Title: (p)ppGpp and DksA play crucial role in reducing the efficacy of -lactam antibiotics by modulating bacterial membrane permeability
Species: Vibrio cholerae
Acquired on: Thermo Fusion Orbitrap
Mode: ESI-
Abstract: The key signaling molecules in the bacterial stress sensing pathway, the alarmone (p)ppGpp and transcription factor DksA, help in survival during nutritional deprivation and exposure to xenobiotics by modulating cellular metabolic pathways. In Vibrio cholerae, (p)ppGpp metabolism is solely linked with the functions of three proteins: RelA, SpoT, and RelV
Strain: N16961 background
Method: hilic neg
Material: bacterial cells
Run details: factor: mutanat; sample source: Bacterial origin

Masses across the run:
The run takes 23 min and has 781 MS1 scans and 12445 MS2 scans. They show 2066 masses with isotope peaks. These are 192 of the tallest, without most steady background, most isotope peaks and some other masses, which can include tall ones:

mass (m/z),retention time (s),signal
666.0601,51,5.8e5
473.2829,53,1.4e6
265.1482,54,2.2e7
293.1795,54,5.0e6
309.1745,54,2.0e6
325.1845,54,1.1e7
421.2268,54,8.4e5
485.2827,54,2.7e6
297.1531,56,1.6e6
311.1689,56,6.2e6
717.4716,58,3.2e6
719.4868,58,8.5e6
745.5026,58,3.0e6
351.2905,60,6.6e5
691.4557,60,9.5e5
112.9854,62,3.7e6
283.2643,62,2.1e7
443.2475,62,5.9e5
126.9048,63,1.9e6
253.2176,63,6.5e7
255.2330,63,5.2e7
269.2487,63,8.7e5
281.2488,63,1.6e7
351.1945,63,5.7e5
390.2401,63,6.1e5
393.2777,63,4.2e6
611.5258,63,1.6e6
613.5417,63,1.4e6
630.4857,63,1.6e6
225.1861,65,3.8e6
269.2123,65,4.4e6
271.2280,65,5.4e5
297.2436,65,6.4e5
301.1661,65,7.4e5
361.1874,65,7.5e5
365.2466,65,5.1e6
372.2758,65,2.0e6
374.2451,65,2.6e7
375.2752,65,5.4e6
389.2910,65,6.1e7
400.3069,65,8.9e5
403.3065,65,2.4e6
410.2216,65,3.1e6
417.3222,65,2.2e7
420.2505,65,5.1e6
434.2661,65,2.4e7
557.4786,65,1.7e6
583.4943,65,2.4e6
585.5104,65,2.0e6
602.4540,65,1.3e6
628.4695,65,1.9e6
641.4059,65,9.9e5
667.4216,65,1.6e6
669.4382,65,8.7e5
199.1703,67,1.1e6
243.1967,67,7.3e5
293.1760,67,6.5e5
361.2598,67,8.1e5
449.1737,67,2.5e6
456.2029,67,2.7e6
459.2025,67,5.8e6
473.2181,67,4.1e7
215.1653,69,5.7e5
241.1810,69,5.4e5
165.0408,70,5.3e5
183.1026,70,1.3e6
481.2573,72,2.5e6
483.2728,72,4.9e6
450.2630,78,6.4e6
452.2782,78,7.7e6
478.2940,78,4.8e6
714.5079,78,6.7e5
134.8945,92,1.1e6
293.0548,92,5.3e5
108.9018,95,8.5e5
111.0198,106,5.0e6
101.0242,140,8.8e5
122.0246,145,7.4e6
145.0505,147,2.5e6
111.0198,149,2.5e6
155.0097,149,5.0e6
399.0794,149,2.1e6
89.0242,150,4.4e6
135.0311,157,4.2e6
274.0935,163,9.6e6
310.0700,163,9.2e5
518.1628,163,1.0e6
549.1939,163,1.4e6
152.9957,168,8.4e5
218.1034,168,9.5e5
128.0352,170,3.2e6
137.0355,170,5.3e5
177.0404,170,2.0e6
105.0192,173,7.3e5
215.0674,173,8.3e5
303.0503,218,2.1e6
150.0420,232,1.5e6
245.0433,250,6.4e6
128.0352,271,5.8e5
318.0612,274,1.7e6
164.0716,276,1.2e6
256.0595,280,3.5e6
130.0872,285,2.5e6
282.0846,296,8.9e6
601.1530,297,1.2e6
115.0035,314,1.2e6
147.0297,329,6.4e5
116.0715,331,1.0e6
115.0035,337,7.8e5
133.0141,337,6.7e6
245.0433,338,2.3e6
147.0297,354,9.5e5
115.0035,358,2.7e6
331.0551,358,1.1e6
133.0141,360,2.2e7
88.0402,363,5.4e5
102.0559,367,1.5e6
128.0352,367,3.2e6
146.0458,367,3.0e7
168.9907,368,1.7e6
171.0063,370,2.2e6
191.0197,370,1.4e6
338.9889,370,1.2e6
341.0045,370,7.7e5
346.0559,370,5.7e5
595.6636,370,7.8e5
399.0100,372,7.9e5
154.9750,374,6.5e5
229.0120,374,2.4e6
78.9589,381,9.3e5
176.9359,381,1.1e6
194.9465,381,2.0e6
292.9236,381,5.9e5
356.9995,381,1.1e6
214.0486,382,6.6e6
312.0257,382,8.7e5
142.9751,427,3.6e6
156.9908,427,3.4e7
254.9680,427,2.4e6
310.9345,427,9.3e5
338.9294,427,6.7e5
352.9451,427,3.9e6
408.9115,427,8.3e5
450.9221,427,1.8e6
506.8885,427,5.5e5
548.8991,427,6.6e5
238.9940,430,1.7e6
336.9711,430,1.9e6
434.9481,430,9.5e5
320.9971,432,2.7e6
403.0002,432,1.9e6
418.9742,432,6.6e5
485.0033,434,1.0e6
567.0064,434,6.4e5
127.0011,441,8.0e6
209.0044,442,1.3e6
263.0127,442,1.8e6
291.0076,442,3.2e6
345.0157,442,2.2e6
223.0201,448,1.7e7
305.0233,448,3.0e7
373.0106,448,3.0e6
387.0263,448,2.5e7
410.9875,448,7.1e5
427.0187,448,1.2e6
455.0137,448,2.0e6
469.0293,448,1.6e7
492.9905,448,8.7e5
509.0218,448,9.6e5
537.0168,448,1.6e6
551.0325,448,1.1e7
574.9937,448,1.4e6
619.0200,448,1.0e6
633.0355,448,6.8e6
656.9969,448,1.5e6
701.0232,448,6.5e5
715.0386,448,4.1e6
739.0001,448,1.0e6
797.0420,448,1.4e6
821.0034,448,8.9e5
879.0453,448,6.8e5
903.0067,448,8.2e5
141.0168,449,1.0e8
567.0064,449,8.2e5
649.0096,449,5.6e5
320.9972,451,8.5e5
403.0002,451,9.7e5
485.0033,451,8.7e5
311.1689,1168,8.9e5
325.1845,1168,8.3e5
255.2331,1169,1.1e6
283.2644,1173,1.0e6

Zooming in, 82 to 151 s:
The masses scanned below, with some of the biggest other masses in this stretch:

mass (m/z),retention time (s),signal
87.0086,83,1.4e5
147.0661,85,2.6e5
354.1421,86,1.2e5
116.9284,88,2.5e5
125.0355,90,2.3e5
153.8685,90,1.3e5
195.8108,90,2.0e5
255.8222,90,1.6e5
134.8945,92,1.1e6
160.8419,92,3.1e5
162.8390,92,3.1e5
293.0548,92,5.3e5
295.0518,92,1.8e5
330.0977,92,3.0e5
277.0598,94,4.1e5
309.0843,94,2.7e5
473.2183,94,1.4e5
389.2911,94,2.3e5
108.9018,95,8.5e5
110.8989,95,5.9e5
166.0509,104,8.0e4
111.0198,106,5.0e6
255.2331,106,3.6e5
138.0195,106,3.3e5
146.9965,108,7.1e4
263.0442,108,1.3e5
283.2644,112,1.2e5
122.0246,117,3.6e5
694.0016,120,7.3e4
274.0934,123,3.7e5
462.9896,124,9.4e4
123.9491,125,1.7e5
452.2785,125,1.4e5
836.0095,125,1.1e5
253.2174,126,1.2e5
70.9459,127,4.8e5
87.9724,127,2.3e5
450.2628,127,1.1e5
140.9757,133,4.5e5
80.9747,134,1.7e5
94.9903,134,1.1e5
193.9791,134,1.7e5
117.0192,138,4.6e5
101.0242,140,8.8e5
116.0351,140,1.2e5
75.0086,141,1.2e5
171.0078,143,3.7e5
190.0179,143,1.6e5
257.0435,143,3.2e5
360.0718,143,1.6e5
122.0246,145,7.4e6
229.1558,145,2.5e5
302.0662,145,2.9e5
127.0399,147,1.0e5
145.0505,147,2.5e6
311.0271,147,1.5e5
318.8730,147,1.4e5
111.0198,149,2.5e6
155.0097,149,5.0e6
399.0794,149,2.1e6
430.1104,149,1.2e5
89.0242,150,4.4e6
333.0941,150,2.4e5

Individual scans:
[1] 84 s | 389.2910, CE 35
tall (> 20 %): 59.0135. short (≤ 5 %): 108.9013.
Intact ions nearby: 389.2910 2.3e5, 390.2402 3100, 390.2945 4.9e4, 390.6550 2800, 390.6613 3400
The ion is C21H41O6-.
Peak assignments: 59.0135 C2H3O2-

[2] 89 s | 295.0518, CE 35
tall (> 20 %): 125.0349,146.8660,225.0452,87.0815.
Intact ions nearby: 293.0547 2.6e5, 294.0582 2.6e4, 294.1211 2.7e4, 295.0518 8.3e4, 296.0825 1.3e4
Ion C10H14ClN2O6-, likely [M+Cl]- of C10H14N2O6; structure open. What was isolated is the M+2 isotope of that ion.

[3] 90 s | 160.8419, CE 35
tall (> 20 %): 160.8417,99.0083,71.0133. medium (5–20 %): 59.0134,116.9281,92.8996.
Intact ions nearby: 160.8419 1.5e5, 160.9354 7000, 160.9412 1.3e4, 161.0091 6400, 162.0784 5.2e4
Likely inorganic or metal-containing ion. A better scan would help confirm this.

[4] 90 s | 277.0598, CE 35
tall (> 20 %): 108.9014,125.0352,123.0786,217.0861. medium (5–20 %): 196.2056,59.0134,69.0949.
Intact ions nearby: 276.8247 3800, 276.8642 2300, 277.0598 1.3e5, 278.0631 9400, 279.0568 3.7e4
Tentative composition C10H14ClN2O5-. Some main peaks are unassigned, so the spectrum may be mixed.

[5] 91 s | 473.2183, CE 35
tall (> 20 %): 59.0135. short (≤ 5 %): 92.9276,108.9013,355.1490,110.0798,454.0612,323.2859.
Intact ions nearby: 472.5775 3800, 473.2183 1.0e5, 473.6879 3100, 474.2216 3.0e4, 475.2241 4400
Tentative composition C26H33O8-. A better scan would help confirm this.
Peak assignments: 59.0135 C2H3O2-

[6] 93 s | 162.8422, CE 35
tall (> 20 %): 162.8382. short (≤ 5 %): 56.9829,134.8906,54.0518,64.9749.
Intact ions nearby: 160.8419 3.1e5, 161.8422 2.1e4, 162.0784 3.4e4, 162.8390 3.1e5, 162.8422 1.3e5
Likely inorganic or metal-containing ion. The spectrum may be mixed.

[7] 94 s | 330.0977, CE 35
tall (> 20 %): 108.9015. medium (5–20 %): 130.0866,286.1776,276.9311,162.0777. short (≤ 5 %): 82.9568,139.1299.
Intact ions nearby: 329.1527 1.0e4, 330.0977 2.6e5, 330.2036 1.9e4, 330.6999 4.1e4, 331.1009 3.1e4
Not annotated.

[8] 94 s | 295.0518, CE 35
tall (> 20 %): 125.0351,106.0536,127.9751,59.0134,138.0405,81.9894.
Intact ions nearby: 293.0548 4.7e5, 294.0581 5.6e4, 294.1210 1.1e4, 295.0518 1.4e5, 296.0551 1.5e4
Ion C10H14ClN2O6-, likely [M+Cl]- of C10H14N2O6; structure open. What was isolated is the M+2 isotope of that ion.

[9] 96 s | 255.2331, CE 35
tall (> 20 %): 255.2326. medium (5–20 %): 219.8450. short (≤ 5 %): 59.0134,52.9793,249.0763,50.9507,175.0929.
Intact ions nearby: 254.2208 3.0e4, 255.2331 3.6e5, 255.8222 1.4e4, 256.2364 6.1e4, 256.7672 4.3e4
Tentative composition C16H31O2-.

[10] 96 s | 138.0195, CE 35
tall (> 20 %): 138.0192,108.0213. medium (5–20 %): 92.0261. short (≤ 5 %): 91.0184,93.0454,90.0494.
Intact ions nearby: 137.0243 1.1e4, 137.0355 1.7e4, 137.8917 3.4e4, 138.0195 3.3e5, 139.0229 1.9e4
Ion C6H4NO3-, likely [M-H]- of C6H5NO3; structure open.

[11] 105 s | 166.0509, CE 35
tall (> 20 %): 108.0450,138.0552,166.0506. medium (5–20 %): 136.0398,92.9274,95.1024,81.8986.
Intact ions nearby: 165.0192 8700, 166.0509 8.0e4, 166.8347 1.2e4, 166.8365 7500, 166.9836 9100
The ion is C8H8NO3-.
Peak assignments: 108.0450 C6H6NO- (loss of C2H2O2) | 136.0398 C7H6NO2- (loss of CH2O) | 138.0552 C7H8NO2- (loss of CO) | 166.0506 precursor

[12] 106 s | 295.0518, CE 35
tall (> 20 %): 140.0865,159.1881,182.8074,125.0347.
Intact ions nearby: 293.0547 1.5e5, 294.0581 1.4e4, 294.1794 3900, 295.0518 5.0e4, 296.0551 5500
Tentative composition C10H14ClN2O6-. What was isolated is the M+2 isotope of that ion.

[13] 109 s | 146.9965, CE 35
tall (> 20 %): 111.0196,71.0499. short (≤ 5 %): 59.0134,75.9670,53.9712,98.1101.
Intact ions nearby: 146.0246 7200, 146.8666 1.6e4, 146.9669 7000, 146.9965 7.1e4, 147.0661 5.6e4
Ion C4H4ClN2O2-, likely [M-H]- of C4H5ClN2O2; structure open. A better scan would help confirm this. The spectrum may be mixed.
Peak assignments: 111.0196 C4H3N2O2- (loss of HCl)

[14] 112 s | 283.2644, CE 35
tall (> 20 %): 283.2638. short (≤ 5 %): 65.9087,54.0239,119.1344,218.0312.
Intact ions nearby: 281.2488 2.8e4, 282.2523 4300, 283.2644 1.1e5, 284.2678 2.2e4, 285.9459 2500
Tentative composition C18H35O2-.

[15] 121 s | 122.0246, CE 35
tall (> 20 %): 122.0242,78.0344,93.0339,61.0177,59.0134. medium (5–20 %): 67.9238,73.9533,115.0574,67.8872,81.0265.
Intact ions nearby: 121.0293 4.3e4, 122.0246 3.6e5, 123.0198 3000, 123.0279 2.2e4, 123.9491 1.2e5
Tentative composition C6H4NO2-. A better scan would help confirm this.

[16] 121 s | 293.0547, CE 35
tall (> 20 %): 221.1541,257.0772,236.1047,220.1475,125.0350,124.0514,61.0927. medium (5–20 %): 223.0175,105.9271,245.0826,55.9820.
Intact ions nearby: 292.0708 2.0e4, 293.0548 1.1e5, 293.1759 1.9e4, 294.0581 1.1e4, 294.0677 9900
The ion is C10H14ClN2O6-. Some main peaks are unassigned, so the spectrum may be mixed.

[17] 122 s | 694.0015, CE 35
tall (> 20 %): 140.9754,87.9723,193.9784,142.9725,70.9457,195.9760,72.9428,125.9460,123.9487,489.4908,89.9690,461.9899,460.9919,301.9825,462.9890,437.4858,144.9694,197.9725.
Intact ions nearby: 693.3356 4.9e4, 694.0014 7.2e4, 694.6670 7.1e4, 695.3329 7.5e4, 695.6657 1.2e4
Likely inorganic or metal-containing ion. The spectrum may be mixed.

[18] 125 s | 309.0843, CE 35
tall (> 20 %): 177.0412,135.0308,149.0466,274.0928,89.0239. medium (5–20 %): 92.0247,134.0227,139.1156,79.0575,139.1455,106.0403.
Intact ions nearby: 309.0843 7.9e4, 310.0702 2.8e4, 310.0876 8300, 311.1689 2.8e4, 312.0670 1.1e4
Ion C12H13N4O6-, likely [M-H]- of C12H14N4O6; structure open.
Peak assignments: 89.0239 C3H5O3- | 92.0247 C4H2N3- | 106.0403 C5H4N3- | 135.0308 C5H3N4O- | 149.0466 C6H5N4O- | 177.0412 C7H5N4O2-

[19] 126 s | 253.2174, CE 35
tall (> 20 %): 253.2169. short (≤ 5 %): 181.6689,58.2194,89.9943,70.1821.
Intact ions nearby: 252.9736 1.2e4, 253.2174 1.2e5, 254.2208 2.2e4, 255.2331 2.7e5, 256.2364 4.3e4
Tentative composition C16H29O2-. A better scan would help confirm this.

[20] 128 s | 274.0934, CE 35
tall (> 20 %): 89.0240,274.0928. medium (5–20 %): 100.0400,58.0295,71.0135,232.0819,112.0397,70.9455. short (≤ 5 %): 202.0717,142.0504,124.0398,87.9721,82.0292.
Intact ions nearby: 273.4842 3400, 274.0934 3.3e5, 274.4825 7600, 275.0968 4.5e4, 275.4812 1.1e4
The ion is C11H16NO7-.
Peak assignments: 58.0295 C2H4NO- | 71.0135 C3H3O2- | 89.0240 C3H5O3- | 100.0400 C4H6NO2- | 112.0397 C5H6NO2- | 202.0717 C8H12NO5- (loss of C3H4O2) | 232.0819 C9H14NO6- (loss of C2H2O) | 274.0928 precursor

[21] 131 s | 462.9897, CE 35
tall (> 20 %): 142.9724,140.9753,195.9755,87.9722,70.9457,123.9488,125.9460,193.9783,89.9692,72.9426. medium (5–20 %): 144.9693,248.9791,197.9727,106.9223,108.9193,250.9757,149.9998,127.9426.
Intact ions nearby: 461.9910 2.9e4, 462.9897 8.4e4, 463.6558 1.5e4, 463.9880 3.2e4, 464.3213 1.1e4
Likely inorganic or metal-containing ion.

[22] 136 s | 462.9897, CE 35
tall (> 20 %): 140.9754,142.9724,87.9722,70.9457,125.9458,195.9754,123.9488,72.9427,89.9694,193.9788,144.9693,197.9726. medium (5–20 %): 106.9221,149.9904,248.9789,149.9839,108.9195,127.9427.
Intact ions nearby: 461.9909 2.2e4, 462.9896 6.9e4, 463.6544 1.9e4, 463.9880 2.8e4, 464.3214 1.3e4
Likely inorganic or metal-containing ion.

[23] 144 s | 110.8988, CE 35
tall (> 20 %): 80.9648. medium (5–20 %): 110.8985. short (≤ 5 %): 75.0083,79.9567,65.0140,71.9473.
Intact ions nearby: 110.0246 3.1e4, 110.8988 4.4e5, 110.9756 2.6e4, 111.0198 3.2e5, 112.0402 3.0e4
Likely inorganic or metal-containing ion.

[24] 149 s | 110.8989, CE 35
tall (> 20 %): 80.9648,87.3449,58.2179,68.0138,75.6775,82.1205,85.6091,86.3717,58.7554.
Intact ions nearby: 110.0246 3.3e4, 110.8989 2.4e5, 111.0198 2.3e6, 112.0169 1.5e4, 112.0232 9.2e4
Likely inorganic or metal-containing ion. A better scan would help confirm this. The spectrum may be mixed.

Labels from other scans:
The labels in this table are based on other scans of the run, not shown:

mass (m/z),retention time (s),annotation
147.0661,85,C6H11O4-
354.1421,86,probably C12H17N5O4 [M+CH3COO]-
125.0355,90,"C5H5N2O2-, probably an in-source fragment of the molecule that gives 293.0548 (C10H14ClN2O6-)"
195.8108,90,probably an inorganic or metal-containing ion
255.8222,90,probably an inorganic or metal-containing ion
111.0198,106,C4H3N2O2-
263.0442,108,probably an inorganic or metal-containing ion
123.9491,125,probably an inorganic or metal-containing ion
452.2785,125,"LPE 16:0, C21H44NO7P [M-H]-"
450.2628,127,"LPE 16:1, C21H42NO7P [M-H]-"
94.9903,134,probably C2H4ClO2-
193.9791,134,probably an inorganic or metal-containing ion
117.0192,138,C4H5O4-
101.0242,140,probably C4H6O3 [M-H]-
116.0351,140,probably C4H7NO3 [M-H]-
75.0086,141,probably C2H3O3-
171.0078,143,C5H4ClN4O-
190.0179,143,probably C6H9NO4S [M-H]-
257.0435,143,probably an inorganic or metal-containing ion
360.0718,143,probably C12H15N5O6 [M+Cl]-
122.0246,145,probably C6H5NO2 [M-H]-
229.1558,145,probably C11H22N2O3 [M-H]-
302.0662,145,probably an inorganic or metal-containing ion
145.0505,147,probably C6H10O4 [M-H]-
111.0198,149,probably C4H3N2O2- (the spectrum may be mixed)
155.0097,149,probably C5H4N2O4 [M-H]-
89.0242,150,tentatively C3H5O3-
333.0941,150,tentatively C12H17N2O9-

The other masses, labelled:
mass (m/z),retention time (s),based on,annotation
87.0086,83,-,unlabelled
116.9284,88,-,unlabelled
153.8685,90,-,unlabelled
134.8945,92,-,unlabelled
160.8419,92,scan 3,probably an inorganic or metal-containing ion
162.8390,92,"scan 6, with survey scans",probably an isotope peak of 160.8419
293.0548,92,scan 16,probably C10H14ClN2O6- (the spectrum may be mixed)
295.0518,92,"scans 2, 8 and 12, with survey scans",probably an isotope peak of 293.0548
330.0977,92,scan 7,unlabelled
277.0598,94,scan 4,tentatively C10H14ClN2O5- (the spectrum may be mixed)
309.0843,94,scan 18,probably C12H14N4O6 [M-H]-
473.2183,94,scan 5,tentatively C26H33O8-
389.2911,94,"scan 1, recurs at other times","C21H41O6- (perhaps background, or a peak's tail)"
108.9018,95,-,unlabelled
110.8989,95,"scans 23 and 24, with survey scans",probably an isotope peak of 108.9018
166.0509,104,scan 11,C8H8NO3-
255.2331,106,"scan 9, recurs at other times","tentatively C16H31O2- (perhaps background, or a peak's tail)"
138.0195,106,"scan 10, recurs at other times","probably C6H5NO3 [M-H]- (perhaps background, or a peak's tail)"
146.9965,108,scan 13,probably C4H5ClN2O2 [M-H]- (the spectrum may be mixed)
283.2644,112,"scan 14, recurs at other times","tentatively C18H35O2- (perhaps background, or a peak's tail)"
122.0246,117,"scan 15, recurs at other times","tentatively C6H4NO2- (perhaps background, or a peak's tail)"
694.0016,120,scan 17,probably an inorganic or metal-containing ion
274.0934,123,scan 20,C11H16NO7-
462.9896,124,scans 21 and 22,probably an inorganic or metal-containing ion
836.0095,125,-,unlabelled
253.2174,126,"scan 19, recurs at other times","tentatively C16H29O2- (perhaps background, or a peak's tail)"
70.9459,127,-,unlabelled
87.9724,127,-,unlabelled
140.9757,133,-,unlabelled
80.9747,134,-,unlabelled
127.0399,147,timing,probably [M-H-H2O]- of the molecule that gives 145.0505 (C6H10O4)
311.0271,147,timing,probably [2M-H]- of the molecule that gives 155.0097 (C5H4N2O4)
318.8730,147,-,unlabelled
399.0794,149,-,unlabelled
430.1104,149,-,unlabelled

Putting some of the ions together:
- At 147 s, 2 masses probably come from one molecule, C6H10O4: 145.0505 [M-H]- and 127.0399 [M-H-H2O]-.
- At 149 s, 2 masses probably come from one molecule, C5H4N2O4: 155.0097 [M-H]- and 311.0271 [2M-H]-.